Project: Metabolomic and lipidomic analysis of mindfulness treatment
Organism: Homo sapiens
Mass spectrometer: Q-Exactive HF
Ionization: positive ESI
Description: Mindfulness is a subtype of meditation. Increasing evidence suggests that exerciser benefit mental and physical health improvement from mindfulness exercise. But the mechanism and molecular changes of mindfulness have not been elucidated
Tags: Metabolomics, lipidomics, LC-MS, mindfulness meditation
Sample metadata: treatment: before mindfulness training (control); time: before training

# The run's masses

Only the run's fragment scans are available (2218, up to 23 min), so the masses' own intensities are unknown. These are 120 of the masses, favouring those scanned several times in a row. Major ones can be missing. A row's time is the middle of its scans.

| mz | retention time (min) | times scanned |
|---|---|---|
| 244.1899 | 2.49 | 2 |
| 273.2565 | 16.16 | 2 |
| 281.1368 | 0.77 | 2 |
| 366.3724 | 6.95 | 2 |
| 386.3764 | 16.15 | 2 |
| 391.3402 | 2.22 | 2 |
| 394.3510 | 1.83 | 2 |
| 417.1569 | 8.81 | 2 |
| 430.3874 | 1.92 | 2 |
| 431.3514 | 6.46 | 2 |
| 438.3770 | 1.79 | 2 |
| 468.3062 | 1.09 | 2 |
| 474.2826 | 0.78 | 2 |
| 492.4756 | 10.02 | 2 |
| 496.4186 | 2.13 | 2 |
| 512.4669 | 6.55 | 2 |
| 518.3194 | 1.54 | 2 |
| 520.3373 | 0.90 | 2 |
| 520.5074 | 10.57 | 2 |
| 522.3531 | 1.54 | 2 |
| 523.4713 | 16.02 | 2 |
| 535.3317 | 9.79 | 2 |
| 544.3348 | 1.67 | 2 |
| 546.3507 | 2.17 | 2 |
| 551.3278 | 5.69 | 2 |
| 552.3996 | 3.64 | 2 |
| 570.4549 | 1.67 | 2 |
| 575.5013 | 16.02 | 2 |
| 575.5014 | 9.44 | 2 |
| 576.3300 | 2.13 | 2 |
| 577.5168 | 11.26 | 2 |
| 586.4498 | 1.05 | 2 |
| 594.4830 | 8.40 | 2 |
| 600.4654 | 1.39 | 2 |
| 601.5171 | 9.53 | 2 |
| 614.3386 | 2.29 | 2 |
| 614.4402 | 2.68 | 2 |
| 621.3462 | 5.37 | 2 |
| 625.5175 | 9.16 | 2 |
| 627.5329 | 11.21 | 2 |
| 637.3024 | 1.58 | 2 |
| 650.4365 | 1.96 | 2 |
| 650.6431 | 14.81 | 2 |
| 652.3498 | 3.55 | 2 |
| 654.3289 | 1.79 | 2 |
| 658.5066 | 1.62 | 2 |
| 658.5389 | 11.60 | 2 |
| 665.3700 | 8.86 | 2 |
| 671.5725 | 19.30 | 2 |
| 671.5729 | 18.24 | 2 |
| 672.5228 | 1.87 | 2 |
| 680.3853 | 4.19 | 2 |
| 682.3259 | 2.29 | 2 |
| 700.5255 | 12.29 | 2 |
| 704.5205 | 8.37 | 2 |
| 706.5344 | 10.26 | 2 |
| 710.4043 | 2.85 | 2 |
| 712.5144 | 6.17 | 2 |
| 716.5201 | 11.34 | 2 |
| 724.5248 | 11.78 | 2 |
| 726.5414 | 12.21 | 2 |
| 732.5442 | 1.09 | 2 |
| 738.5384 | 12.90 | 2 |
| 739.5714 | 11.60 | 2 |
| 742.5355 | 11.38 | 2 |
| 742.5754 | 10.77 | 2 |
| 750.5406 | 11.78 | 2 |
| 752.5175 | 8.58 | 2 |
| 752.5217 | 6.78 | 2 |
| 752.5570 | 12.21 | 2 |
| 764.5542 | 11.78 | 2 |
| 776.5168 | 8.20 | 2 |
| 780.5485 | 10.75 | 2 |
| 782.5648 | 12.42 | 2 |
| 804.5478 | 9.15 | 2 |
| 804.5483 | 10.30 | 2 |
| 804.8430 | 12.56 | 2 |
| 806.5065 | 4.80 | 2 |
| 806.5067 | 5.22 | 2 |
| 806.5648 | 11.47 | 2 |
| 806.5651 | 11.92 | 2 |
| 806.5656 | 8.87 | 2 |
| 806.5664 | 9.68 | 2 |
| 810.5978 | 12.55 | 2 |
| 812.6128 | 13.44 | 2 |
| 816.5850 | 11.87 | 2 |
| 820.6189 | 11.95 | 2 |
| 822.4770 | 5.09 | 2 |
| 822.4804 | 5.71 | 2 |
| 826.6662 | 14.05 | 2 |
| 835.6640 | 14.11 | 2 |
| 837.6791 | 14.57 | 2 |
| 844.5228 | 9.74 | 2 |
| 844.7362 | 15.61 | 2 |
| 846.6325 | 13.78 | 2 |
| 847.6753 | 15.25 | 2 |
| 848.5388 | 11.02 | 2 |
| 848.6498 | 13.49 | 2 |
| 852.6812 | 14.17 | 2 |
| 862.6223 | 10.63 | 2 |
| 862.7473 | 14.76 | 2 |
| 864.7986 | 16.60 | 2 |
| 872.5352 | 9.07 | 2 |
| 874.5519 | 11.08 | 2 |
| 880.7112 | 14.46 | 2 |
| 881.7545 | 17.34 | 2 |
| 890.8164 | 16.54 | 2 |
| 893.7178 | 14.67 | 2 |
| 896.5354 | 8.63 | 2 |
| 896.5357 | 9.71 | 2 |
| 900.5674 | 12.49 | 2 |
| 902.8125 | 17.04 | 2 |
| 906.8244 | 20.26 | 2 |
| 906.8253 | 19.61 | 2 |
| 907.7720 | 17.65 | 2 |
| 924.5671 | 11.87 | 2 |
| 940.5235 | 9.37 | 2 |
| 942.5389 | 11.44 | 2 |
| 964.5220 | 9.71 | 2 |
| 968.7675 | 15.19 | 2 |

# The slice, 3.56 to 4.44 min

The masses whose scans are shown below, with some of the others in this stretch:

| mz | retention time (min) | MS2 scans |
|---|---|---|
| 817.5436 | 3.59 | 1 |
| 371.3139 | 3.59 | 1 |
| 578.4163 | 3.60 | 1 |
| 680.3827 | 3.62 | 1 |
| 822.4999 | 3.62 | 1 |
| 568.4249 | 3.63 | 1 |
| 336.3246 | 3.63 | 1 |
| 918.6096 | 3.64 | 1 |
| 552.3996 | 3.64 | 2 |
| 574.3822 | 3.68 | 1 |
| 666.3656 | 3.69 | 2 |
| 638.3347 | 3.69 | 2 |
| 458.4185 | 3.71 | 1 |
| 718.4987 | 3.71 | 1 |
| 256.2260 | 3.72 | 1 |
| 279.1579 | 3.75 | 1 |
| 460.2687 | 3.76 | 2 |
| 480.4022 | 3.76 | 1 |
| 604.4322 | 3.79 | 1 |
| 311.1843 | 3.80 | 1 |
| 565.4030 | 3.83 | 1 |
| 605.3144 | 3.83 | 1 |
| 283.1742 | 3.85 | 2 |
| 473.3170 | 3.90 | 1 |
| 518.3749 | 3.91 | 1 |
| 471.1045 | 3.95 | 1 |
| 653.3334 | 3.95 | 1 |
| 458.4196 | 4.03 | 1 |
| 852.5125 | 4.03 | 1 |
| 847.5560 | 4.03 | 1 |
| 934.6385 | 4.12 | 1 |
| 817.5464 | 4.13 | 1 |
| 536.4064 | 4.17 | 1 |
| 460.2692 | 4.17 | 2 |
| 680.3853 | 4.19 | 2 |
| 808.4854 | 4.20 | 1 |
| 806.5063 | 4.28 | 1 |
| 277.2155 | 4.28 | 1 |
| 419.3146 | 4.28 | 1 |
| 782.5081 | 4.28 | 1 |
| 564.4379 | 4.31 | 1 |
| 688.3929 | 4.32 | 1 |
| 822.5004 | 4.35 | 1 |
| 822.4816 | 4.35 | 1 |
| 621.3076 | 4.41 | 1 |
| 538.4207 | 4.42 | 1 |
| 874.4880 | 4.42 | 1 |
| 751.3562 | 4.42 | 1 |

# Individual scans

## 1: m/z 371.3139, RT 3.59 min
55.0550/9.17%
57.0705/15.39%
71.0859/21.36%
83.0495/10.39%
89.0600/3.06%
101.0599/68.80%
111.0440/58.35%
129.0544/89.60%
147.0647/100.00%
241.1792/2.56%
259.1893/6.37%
Di(2-ethylhexyl) adipate, C22H42O4, [M+H]+, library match (level 2). SMILES CCCCC(CC)COC(=O)CCCCC(=O)OCC(CC)CCCC Stereochemistry is not determined.
Peaks: 241.1792 C14H25O3+ (*C(=O)CCCCC(=O)OCC(CC)CCCC); 147.0647 C6H11O4+; 129.0544 C6H9O3+; 111.0440 C6H7O2+; 101.0599 C5H9O2+; 83.0495 C5H7O+; 71.0859 C5H11+; 57.0705 C4H9+ (*CCCC); 55.0550 C4H7+

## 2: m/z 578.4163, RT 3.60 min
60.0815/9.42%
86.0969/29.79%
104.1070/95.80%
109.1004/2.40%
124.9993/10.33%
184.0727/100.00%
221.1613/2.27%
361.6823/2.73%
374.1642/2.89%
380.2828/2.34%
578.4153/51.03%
Level 3: LPC 22:1 | C30H60NO7P | [M+H]+.
Peaks: 578.4153 C30H61NO7P+ precursor; 184.0727 C5H15NO4P+; 124.9993 C2H6O4P+; 104.1070 C5H14NO+; 86.0969 C5H12N+; 60.0815 C3H10N+

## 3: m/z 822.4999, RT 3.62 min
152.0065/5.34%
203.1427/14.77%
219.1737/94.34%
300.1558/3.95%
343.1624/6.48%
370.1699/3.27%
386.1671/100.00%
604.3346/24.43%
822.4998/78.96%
Tentative composition C48H69N3NaO7+.
Chance of each structure for C48H69N3O7 [M+Na]+: 0.06 CC(C)(C)c1cc(Cn2c(=O)n(Cc3cc(C(C)(C)C)c(O)c(C(C)(C)C)c3)c(=O)n(Cc3cc(C(C)(C)C)c(O)c(C(C)(C)CO)c3)c2=O)cc(C(C)(C)C)c1O (in silico); 0.05 CC(C)(C)c1cc(Cn2c(=O)n(Cc3cc(C(C)(C)C)c(O)c(C(C)(C)C)c3)c(=O)n(C(O)c3cc(C(C)(C)C)c(O)c(C(C)(C)C)c3)c2=O)cc(C(C)(C)C)c1O (in silico); 0.04 CC(C)(C)c1cc(Cn2c(=O)n(Cc3cc(C(C)(C)C)c(O)c(C(C)(C)C)c3)c(=O)n(Cc3cc(C(C)(C)C)c(O)c(C(C)(C)C)c3O)c2=O)cc(C(C)(C)C)c1O (in silico); 0.85 not listed
Peaks: 822.4998 C48H69N3NaO7+ precursor; 604.3346 C33H47N3NaO6+; 343.1624 C17H24N2NaO4+; 219.1737 C15H23O+; 203.1427 C14H19O+; 152.0065 C3H3N3NaO3+

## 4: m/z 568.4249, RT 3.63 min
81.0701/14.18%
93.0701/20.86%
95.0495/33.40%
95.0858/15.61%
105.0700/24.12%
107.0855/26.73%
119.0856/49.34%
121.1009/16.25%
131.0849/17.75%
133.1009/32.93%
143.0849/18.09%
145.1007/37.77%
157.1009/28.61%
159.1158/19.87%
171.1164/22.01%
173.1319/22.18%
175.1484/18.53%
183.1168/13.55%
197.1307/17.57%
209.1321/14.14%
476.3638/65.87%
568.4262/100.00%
Low-mass fragments fit 173.1319 C13H17+, 171.1164 C13H15+, 157.1009 C12H13+, 145.1007 C11H13+, 133.1009 C10H13+, 121.1009 C9H13+, 119.0856 C9H11+, 107.0855 C8H11+, 105.0700 C8H9+, 95.0858 C7H11+, 95.0495 C6H7O+, 93.0701 C7H9+, 81.0701 C6H9+. No formula scored well. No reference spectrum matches.

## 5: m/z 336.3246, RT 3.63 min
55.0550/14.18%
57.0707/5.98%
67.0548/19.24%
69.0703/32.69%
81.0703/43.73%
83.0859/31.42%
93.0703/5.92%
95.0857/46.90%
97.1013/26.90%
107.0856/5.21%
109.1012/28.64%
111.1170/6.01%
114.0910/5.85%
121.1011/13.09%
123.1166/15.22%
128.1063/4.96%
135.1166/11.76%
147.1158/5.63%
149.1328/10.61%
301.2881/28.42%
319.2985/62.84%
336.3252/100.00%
Ion formula C22H42NO+; adduct and structure open.
Peaks: 336.3252 C22H42NO+ precursor; 319.2985 C22H39O+; 301.2881 C22H37+; 149.1328 C11H17+; 135.1166 C10H15+; 128.1063 C7H14NO+; 123.1166 C9H15+; 121.1011 C9H13+; 114.0910 C6H12NO+; 111.1170 C8H15+; 109.1012 C8H13+; 107.0856 C8H11+; 97.1013 C7H13+; 95.0857 C7H11+; 93.0703 C7H9+; 83.0859 C6H11+; 81.0703 C6H9+; 69.0703 C5H9+; 67.0548 C5H7+; 57.0707 C4H9+; 55.0550 C4H7+

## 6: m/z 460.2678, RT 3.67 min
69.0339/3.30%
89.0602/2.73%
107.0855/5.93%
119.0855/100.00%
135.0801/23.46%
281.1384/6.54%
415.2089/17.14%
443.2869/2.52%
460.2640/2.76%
Formula candidates: C26H38NO6+ 0.72. Under C26H38NO6+: peaks explained: 281.1384 C15H21O5+, 135.0801 C9H11O+, 119.0855 C9H11+, 107.0855 C8H11+. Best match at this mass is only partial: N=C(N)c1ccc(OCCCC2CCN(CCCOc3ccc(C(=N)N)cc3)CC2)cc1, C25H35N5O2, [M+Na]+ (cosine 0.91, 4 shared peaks).

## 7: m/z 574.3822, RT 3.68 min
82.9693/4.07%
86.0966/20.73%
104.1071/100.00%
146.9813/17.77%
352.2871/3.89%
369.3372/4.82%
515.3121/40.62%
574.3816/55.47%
Ion C28H58NNaO7P+, likely [M+Na]+ of C28H58NO7P; structure open. Class: Glycerophospholipids.
Peaks: 574.3816 C28H58NNaO7P+ precursor; 515.3121 C25H49NaO7P+; 369.3372 C23H45O3+; 146.9813 C2H5NaO4P+; 104.1071 C5H14NO+; 86.0966 C5H12N+

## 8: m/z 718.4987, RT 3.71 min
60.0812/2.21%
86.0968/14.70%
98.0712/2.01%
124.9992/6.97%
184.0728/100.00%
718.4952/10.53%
Tentative composition C38H73NO9P+. A better scan would help confirm this.
Peaks: 718.4952 C38H73NO9P+ precursor; 184.0728 C5H15NO4P+; 124.9992 C2H6O4P+; 86.0968 C5H12N+

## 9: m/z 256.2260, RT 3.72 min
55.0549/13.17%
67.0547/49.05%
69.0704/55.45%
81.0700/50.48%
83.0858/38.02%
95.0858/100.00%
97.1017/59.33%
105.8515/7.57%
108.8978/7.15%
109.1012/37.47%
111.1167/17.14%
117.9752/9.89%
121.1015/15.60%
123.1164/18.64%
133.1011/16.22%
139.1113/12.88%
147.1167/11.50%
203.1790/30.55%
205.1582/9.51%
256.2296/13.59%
Ion C15H30NO2+, likely [M+NH4]+ of C15H26O2; structure open.
Peaks: 256.2296 C15H30NO2+ precursor; 203.1790 C15H23+; 139.1113 C9H15O+; 133.1011 C10H13+; 123.1164 C9H15+; 121.1015 C9H13+; 111.1167 C8H15+; 109.1012 C8H13+; 97.1017 C7H13+; 95.0858 C7H11+; 83.0858 C6H11+; 81.0700 C6H9+; 69.0704 C5H9+; 67.0547 C5H7+; 55.0549 C4H7+

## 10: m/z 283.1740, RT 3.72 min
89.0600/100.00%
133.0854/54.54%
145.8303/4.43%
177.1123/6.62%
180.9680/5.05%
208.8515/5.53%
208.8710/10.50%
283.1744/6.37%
[M+H]+ of C12H26O7; probably Hexaethylene glycol, OCCOCCOCCOCCOCCOCCO or a near isomer. Class: Organooxygen compounds.
Chance of each structure for C12H26O7 [M+H]+: 0.46 Hexaethylene glycol, OCCOCCOCCOCCOCCOCCO; 0.54 not listed
Peaks: 283.1744 C12H27O7+ precursor; 177.1123 C8H17O4+; 133.0854 C6H13O3+; 89.0600 C4H9O2+

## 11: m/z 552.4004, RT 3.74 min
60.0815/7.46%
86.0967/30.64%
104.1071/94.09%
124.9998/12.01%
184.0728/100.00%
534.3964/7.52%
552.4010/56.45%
Comes out with scan 7, and together they fit one molecule, C28H58NO7P, as [M+Na]+ there and [M+H]+ here. lysophosphatidylcholine; LPC 20:0; C28H58NO7P; [M+H]+.
Peaks: 552.4010 C28H59NO7P+ precursor; 184.0728 C5H15NO4P+; 124.9998 C2H6O4P+; 104.1071 C5H14NO+; 86.0967 C5H12N+; 60.0815 C3H10N+

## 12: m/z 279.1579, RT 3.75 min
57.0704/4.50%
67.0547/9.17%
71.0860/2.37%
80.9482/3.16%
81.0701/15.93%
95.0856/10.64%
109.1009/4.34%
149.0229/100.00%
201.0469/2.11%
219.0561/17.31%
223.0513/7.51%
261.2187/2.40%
[M+H]+ of C16H22O4; a weak lead is Dibutyl phthalate, CCCCOC(=O)c1ccccc1C(=O)OCCCC or something close to it. Class: Benzene and substituted derivatives. A better scan would help confirm this.
Peaks: 149.0229 C8H5O3+; 109.1009 C8H13+; 95.0856 C7H11+; 81.0701 C6H9+; 67.0547 C5H7+; 57.0704 C4H9+

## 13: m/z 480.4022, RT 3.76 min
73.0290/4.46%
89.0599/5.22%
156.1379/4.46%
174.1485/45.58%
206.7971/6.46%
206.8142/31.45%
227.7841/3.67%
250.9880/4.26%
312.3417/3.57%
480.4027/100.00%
Ion C27H55NNaO4+, likely [M+Na]+ of C27H55NO4; structure open. Class: Fatty Acyls. This ion alone may not settle the call.
Peaks: 480.4027 C27H55NNaO4+ precursor; 174.1485 C9H20NO2+; 156.1379 C9H18NO+; 73.0290 C3H5O2+

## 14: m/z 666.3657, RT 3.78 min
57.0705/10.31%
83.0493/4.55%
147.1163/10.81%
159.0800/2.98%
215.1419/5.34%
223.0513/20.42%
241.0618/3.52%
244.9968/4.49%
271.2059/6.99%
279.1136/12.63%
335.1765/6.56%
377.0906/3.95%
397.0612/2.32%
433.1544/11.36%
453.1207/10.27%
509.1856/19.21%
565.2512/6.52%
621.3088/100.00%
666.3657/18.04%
Losses from the precursor: C2H7N to 621.3088. Low-mass fragments fit 147.1163 C11H15+, 57.0705 C4H9+. No formula scored well. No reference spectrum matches.

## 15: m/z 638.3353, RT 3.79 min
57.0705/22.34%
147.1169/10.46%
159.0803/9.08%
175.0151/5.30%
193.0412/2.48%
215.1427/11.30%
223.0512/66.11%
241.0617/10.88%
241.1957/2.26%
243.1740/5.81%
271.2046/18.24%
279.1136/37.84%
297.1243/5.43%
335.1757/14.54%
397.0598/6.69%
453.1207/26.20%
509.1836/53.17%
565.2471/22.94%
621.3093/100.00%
[M+NH4]+ of C33H50O7P2; best candidate, uncertain: CC(C)(C)c1ccc(OP2OCC3(CO2)COP(=O)(Oc2ccc(C(C)(C)C)cc2C(C)(C)C)OC3)c(C(C)(C)C)c1.
Chance of each structure for C33H50O7P2 [M+NH4]+: 0.55 CC(C)(C)c1ccc(OP2OCC3(CO2)COP(=O)(Oc2ccc(C(C)(C)C)cc2C(C)(C)C)OC3)c(C(C)(C)C)c1; 0.45 not listed
Peaks: 621.3093 C33H51O7P2+; 565.2471 C29H43O7P2+; 509.1836 C25H35O7P2+; 397.0598 C17H19O7P2+; 335.1757 C12H33O6P2+; 297.1243 C15H22O4P+; 243.1740 C17H23O+; 241.0617 C11H14O4P+; 223.0512 C11H12O3P+; 215.1427 C15H19O+; 175.0151 C6H8O4P+; 159.0803 C11H11O+; 147.1169 C11H15+; 57.0705 C4H9+

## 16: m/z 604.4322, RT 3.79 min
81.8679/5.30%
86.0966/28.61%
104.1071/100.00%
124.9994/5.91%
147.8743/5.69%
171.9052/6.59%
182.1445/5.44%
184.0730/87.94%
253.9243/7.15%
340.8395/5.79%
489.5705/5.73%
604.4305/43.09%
[M+H]+ of LPC 24:2, C32H62NO7P (rule-based lipid annotation). The chain is known only by its carbons and double bonds.
Peaks: 604.4305 C32H63NO7P+ precursor; 184.0730 C5H15NO4P+; 124.9994 C2H6O4P+; 104.1071 C5H14NO+; 86.0966 C5H12N+

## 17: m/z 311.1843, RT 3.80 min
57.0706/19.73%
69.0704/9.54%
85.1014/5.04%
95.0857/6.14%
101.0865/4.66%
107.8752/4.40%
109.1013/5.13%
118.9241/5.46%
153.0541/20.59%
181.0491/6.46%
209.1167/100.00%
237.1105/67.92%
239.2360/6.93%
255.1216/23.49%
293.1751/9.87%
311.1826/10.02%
Ion C17H27O5+, likely [M+H]+ of C17H26O5; structure open.
Peaks: 311.1826 C17H27O5+ precursor; 293.1751 C17H25O4+; 209.1167 C12H17O3+; 181.0491 C9H9O4+; 153.0541 C8H9O3+; 109.1013 C8H13+; 95.0857 C7H11+; 85.1014 C6H13+; 69.0704 C5H9+; 57.0706 C4H9+

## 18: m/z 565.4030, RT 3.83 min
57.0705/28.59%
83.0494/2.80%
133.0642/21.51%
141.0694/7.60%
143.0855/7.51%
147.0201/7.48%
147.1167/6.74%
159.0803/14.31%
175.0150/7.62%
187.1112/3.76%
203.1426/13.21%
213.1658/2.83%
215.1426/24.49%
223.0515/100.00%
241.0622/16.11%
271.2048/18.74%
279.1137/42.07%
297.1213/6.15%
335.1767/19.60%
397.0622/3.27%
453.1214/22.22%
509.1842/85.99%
Ion formula C40H53O2+; adduct and structure open. A better scan would help confirm this. Much of the strong signal is not assigned to this ion.

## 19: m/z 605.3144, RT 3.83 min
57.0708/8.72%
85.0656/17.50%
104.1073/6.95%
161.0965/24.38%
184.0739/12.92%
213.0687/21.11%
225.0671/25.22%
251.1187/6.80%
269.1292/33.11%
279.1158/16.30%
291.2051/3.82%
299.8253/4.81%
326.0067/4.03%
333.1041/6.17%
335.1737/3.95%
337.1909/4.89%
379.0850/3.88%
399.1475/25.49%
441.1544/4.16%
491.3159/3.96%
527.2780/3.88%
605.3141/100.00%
Low-mass fragments fit 104.1073 C5H14NO+, 85.0656 C5H9O+. No formula scored well. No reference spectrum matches.

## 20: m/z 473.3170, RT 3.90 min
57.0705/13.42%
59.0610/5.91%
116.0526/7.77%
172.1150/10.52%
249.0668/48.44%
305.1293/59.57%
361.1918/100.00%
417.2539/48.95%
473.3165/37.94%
Ion C29H46O3P+, likely [M+H]+ of C29H45O3P; structure open. Class: Benzene and substituted derivatives.
Chance of each structure for C29H45O3P [M+H]+: 0.25 CC(C)(C)c1ccc(OP(C)(=O)Oc2ccc(C(C)(C)C)cc2C(C)(C)C)c(C(C)(C)C)c1; 0.14 bis(2,4-ditert-butylphenyl) methyl phosphite, COP(Oc1ccc(C(C)(C)C)cc1C(C)(C)C)Oc1ccc(C(C)(C)C)cc1C(C)(C)C; 0.11 Cc1cc(C(C)(C)C)c(OP(O)Oc2ccc(C(C)(C)C)cc2C(C)(C)C)c(C(C)(C)C)c1; 0.50 not listed
Peaks: 473.3165 C29H46O3P+ precursor; 417.2539 C25H38O3P+; 361.1918 C21H30O3P+; 305.1293 C17H22O3P+; 249.0668 C13H14O3P+; 57.0705 C4H9+

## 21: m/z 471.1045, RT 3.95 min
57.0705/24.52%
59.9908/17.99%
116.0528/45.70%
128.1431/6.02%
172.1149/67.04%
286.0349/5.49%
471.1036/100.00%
Reads as aluminium adduct ion (AlC17H25O12Na+).

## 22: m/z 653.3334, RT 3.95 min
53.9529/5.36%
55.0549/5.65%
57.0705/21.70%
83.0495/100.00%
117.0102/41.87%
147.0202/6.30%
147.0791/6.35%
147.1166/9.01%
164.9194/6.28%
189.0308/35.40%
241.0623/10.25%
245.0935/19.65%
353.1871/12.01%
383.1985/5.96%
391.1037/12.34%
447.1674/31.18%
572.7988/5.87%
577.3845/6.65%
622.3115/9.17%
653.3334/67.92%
Low-mass fragments fit 147.1166 C11H15+, 83.0495 C5H7O+, 57.0705 C4H9+, 55.0549 C4H7+. No formula scored well. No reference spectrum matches.

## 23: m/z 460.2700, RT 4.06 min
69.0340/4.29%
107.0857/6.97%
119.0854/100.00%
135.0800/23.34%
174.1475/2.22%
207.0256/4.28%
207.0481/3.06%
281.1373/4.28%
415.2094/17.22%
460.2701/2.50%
Low-mass fragments fit 119.0854 C9H11+, 107.0857 C8H11+. No formula scored well. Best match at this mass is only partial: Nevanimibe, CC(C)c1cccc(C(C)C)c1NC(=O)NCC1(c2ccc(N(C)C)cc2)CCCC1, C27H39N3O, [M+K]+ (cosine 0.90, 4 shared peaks).

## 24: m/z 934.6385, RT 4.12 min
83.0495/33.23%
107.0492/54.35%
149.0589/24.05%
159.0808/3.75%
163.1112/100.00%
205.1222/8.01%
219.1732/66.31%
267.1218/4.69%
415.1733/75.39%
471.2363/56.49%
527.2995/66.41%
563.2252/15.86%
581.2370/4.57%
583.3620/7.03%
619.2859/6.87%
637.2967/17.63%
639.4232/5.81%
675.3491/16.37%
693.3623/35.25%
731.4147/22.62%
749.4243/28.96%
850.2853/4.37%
[M+NH4]+ of C56H84O10, probably CC(C)(C)c1cc(CCC(=O)OCC(CO)(COC(=O)CCc2cc(C(C)(C)C)c(O)c(C(C)(C)C)c2)COC(=O)CCc2cc(C(C)(C)C)c(O)c(C(C)(C)C)c2)cc(C(C)(C)C)c1O.
Chance of each structure for C56H84O10 [M+NH4]+: 0.75 CC(C)(C)c1cc(CCC(=O)OCC(CO)(COC(=O)CCc2cc(C(C)(C)C)c(O)c(C(C)(C)C)c2)COC(=O)CCc2cc(C(C)(C)C)c(O)c(C(C)(C)C)c2)cc(C(C)(C)C)c1O; 0.25 not listed
Peaks: 749.4243 C44H61O10+; 693.3623 C40H53O10+; 583.3620 C35H51O7+; 581.2370 C32H37O10+; 527.2995 C31H43O7+; 471.2363 C27H35O7+; 267.1218 C14H19O5+; 205.1222 C13H17O2+; 163.1112 C11H15O+; 149.0589 C9H9O2+; 107.0492 C7H7O+ hydroxybenzyl; 83.0495 C5H7O+

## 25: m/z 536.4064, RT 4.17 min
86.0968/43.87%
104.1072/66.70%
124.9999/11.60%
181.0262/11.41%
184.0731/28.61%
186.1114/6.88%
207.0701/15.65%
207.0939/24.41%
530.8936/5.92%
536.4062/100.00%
A weak lead: LPC O-20:1, C28H58NO6P, [M+H]+.
Peaks: 536.4062 C28H59NO6P+ precursor; 184.0731 C5H15NO4P+; 181.0262 C5H10O5P+; 124.9999 C2H6O4P+; 104.1072 C5H14NO+; 86.0968 C5H12N+

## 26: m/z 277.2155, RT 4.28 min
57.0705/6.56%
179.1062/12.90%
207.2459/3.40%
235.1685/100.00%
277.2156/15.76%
Ion C18H29O2+, likely [M+H]+ of C18H28O2; structure open.
Peaks: 277.2156 C18H29O2+ precursor; 235.1685 C15H23O2+; 179.1062 C11H15O2+; 57.0705 C4H9+

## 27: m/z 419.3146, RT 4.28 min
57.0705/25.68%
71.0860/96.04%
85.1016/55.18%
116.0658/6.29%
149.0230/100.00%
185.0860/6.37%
Formula candidates: C26H43O4+ 0.89. If right, neutral C26H42O4, [M+H]+. Under C26H43O4+: assigned ions: 149.0230 C8H5O3+, 85.1016 C6H13+, 71.0860 C5H11+, 57.0705 C4H9+. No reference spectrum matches.

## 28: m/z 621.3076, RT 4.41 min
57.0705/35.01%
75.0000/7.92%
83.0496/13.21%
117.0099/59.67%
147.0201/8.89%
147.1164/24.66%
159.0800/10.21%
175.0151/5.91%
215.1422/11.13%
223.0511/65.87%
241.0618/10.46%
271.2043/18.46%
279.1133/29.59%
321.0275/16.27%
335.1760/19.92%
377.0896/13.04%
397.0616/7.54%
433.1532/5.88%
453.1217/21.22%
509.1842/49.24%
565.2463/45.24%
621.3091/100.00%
Ion C33H51O7P2+, likely [M+H]+ of C33H50O7P2; structure open.
Chance of each structure for C33H50O7P2 [M+H]+: 0.38 CC(C)(C)c1ccc(OP2OCC3(CO2)COP(=O)(Oc2ccc(C(C)(C)C)cc2C(C)(C)C)OC3)c(C(C)(C)C)c1; 0.05 CC(C)(C)c1ccc(OP2(=O)OCC3(CO2)COP(=O)(c2ccc(C(C)(C)C)cc2C(C)(C)C)OC3)c(C(C)(C)C)c1 (in silico); 0.57 not listed
Peaks: 621.3091 C33H51O7P2+ precursor; 565.2463 C29H43O7P2+; 509.1842 C25H35O7P2+; 453.1217 C21H27O7P2+; 433.1532 C19H31O7P2+; 397.0616 C17H19O7P2+; 279.1133 C8H25O6P2+; 241.0618 C11H14O4P+; 223.0511 C11H12O3P+; 175.0151 C6H8O4P+; 159.0800 C11H11O+; 147.1164 C11H15+; 147.0201 C5H8O3P+; 83.0496 C5H7O+; 57.0705 C4H9+

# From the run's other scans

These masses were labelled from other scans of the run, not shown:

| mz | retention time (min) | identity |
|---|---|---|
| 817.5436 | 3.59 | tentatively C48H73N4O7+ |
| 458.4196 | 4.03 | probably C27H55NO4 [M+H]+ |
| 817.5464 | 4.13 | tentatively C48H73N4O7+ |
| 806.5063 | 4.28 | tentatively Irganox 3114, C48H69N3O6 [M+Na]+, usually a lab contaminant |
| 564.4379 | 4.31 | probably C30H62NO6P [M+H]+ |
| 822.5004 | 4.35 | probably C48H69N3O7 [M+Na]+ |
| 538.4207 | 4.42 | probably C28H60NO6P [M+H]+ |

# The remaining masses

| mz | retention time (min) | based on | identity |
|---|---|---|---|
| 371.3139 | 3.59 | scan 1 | putatively Di(2-ethylhexyl) adipate, C22H42O4 [M+H]+, usually a lab contaminant |
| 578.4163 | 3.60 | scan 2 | LPC 22:1, C30H60NO7P [M+H]+ |
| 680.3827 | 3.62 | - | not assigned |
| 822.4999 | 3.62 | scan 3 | tentatively C48H69N3NaO7+ |
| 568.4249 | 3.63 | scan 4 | not assigned |
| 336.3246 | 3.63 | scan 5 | C22H42NO+ |
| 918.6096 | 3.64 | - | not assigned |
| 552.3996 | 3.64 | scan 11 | LPC 20:0, C28H58NO7P [M+H]+ |
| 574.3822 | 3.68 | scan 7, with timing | probably [M+Na]+ of the molecule that gives 552.3996 (LPC 20:0) |
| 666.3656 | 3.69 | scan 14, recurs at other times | not assigned (perhaps background, or a peak's tail) |
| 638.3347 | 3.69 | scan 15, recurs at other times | tentatively CC(C)(C)c1ccc(OP2OCC3(CO2)COP(=O)(Oc2ccc(C(C)(C)C)cc2C(C)(C)C)OC3)c(C(C)(C)C)c1, C33H50O7P2 [M+NH4]+, usually a lab contaminant (perhaps background, or a peak's tail) |
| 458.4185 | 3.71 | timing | probably [M+H]+ of the molecule that gives 480.4022 (C27H55NO4) |
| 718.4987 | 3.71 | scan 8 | tentatively C38H73NO9P+ |
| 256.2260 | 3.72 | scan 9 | probably C15H26O2 [M+NH4]+ |
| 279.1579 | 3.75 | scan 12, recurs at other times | tentatively Dibutyl phthalate or an isomer, C16H22O4 [M+H]+, usually a lab contaminant (perhaps background, or a peak's tail) |
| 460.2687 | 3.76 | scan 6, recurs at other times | not assigned (perhaps background, or a peak's tail) |
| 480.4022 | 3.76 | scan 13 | probably C27H55NO4 [M+Na]+ |
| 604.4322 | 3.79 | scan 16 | LPC 24:2, C32H62NO7P [M+H]+ |
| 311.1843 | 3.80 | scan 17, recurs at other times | probably C17H26O5 [M+H]+ (perhaps background, or a peak's tail) |
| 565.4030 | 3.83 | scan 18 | probably C40H53O2+ (the spectrum may be mixed) |
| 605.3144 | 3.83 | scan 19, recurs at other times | not assigned (perhaps background, or a peak's tail) |
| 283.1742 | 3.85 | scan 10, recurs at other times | likely Hexaethylene glycol or an isomer, C12H26O7 [M+H]+, usually a lab contaminant (perhaps background, or a peak's tail) |
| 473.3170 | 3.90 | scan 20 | probably C29H45O3P [M+H]+ |
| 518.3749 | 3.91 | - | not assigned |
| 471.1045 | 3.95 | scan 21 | probably an aluminium adduct ion |
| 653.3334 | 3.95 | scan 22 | not assigned |
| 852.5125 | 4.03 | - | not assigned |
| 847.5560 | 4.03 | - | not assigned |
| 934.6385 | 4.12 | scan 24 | likely CC(C)(C)c1cc(CCC(=O)OCC(CO)(COC(=O)CCc2cc(C(C)(C)C)c(O)c(C(C)(C)C)c2)COC(=O)CCc2cc(C(C)(C)C)c(O)c(C(C)(C)C)c2)cc(C(C)(C)C)c1O, C56H84O10 [M+NH4]+, usually a lab contaminant |
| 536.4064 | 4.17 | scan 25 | tentatively LPC O-20:1, C28H58NO6P [M+H]+ |
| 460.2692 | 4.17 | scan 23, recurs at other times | not assigned (perhaps background, or a peak's tail) |
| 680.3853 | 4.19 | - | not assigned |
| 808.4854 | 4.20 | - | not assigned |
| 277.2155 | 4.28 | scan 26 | probably C18H28O2 [M+H]+ |
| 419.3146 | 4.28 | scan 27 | not assigned |
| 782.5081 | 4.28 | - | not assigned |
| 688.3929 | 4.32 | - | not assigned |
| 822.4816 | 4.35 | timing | probably [M+K]+ of the molecule that gives 806.5063 (tentatively Irganox 3114), usually a lab contaminant |
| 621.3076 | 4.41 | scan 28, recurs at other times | probably C33H50O7P2 [M+H]+ (perhaps background, or a peak's tail) |
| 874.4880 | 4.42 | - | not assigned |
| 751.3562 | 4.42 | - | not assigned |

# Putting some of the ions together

- At 3.64 min, 2 masses probably come from one molecule, LPC 20:0 (C28H58NO7P): 552.3996 [M+H]+ and 574.3822 [M+Na]+.
- At 3.76 min, 2 masses probably come from one molecule, C27H55NO4: 480.4022 [M+Na]+ and 458.4185 [M+H]+.
- At 4.28 min, 2 masses probably come from one molecule, tentatively Irganox 3114 (C48H69N3O6), usually a lab contaminant: 806.5063 [M+Na]+ and 822.4816 [M+K]+.